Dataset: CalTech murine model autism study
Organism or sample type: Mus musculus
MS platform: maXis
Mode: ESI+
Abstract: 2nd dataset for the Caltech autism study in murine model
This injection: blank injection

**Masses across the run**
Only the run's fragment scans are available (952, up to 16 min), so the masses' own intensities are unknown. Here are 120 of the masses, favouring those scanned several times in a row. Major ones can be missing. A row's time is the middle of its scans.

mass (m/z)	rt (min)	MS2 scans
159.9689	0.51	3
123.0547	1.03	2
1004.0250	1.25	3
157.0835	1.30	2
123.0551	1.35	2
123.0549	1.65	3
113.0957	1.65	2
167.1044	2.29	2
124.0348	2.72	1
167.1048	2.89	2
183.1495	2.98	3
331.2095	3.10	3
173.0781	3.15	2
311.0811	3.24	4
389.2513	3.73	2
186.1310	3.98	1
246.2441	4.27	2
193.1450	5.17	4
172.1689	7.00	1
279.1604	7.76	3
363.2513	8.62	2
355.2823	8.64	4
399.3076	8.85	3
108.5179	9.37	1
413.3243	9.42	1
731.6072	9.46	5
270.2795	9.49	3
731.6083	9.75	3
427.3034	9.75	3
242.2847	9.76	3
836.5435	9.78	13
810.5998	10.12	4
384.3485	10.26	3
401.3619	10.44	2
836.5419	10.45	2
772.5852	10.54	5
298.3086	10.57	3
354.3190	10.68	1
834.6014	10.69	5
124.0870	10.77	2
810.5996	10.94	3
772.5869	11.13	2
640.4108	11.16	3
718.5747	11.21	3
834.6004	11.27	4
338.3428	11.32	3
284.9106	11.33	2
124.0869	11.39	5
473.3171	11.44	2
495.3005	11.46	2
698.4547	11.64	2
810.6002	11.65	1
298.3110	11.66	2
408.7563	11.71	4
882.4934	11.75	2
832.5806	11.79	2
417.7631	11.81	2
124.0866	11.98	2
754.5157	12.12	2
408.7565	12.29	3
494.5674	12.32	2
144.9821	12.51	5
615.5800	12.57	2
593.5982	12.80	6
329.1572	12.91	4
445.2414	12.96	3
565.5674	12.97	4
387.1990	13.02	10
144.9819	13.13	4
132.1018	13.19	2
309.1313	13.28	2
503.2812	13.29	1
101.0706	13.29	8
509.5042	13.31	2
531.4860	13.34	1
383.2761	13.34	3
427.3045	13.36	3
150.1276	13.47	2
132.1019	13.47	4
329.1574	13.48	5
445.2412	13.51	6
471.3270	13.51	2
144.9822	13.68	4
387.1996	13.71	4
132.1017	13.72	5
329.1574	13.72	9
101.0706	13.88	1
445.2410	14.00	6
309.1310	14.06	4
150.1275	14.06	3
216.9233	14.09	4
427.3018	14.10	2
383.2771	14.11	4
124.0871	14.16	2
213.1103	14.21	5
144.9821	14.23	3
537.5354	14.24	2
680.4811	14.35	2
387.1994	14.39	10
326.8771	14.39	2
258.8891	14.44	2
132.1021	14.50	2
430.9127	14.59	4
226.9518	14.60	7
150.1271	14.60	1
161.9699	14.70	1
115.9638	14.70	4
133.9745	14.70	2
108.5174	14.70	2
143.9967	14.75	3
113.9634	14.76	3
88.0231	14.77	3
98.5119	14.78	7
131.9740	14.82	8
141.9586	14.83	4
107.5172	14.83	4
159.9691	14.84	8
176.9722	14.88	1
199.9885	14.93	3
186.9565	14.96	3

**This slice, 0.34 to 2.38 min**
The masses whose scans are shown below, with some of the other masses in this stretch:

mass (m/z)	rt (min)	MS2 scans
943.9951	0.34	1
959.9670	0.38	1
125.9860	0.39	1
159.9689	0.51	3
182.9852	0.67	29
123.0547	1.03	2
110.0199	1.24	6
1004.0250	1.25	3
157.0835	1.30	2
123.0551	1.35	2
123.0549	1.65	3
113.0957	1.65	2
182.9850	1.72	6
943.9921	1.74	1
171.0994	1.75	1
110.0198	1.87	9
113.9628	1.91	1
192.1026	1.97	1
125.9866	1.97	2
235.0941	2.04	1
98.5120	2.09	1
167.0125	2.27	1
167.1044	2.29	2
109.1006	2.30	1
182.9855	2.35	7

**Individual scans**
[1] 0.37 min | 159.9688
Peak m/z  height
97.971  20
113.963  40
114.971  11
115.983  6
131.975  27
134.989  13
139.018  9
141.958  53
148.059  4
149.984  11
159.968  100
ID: Likely inorganic or metal-containing ion.

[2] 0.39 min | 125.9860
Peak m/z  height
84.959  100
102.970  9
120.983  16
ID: Probably not a sample metabolite as such: calcium adduct ion, CaC3H4NO2+.

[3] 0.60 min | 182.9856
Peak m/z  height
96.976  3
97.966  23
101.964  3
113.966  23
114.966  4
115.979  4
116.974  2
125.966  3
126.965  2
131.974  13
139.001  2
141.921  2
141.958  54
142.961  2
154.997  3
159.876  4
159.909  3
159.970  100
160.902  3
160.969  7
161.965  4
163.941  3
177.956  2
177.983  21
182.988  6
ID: Likely inorganic or metal-containing ion.

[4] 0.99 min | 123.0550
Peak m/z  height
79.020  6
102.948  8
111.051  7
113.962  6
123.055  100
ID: Ion formula probably C6H7N2O+.

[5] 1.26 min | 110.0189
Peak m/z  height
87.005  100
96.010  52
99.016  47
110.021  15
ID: Likely inorganic or metal-containing ion. This scan alone may not settle the call.

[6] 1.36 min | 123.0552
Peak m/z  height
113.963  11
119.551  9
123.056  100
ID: Ion formula probably C6H7N2O+. This scan alone may not settle the call.

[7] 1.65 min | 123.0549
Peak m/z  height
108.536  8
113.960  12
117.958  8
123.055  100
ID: Likely inorganic or metal-containing ion. This scan alone may not settle the call.

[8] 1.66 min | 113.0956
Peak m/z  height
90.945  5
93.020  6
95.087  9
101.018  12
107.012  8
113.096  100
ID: Ion C7H13O+, likely [M+H]+ of C7H12O; structure open.

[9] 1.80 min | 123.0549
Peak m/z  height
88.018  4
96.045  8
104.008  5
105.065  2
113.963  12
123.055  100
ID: Ion formula probably C6H7N2O+.

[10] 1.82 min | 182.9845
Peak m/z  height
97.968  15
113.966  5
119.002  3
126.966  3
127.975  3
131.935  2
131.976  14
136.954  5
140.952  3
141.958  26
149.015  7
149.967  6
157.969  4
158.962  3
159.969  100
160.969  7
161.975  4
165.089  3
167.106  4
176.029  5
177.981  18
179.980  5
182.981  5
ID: Likely inorganic or metal-containing ion.

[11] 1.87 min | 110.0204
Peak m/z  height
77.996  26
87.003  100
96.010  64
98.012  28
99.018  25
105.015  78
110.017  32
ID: Likely inorganic or metal-containing ion. This scan alone may not settle the call.

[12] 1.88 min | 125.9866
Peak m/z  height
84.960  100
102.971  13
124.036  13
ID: Probably not a sample metabolite as such: calcium adduct ion, CaC3H4NO2+.

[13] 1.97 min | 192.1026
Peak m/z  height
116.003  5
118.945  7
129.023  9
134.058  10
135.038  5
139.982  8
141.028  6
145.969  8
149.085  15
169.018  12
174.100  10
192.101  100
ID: Ion formula probably C11H14NO2+. This scan alone may not settle the call.

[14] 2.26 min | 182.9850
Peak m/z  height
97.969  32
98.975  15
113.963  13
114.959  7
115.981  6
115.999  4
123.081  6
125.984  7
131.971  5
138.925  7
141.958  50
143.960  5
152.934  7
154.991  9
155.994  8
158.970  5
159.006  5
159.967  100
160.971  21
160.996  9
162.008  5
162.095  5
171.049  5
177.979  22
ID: Likely inorganic or metal-containing ion.

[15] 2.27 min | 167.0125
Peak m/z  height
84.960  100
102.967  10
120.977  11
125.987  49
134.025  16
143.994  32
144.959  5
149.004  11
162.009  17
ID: Likely inorganic or metal-containing ion.

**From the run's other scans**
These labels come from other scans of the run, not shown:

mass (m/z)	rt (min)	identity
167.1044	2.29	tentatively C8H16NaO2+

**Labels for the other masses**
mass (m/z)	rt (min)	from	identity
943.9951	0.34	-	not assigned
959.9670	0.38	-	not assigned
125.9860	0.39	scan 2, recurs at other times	probably a calcium adduct ion (perhaps background, or a peak's tail)
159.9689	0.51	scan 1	probably an inorganic or metal-containing ion
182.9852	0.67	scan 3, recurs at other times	probably an inorganic or metal-containing ion (perhaps background, or a peak's tail)
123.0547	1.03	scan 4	tentatively C6H7N2O+
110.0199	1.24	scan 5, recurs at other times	probably an inorganic or metal-containing ion (perhaps background, or a peak's tail)
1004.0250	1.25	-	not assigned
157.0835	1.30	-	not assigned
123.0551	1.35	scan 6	tentatively C6H7N2O+
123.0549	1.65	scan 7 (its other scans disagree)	probably an inorganic or metal-containing ion
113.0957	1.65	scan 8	probably C7H12O [M+H]+
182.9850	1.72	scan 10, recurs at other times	probably an inorganic or metal-containing ion (perhaps background, or a peak's tail)
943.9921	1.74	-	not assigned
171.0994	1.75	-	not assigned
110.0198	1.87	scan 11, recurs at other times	probably an inorganic or metal-containing ion (perhaps background, or a peak's tail)
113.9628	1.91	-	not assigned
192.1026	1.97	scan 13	tentatively C11H14NO2+
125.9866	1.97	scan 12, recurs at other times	probably a calcium adduct ion (perhaps background, or a peak's tail)
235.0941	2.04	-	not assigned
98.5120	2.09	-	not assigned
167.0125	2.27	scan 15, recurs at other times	probably an inorganic or metal-containing ion (perhaps background, or a peak's tail)
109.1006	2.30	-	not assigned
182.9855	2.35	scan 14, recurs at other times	probably an inorganic or metal-containing ion (perhaps background, or a peak's tail)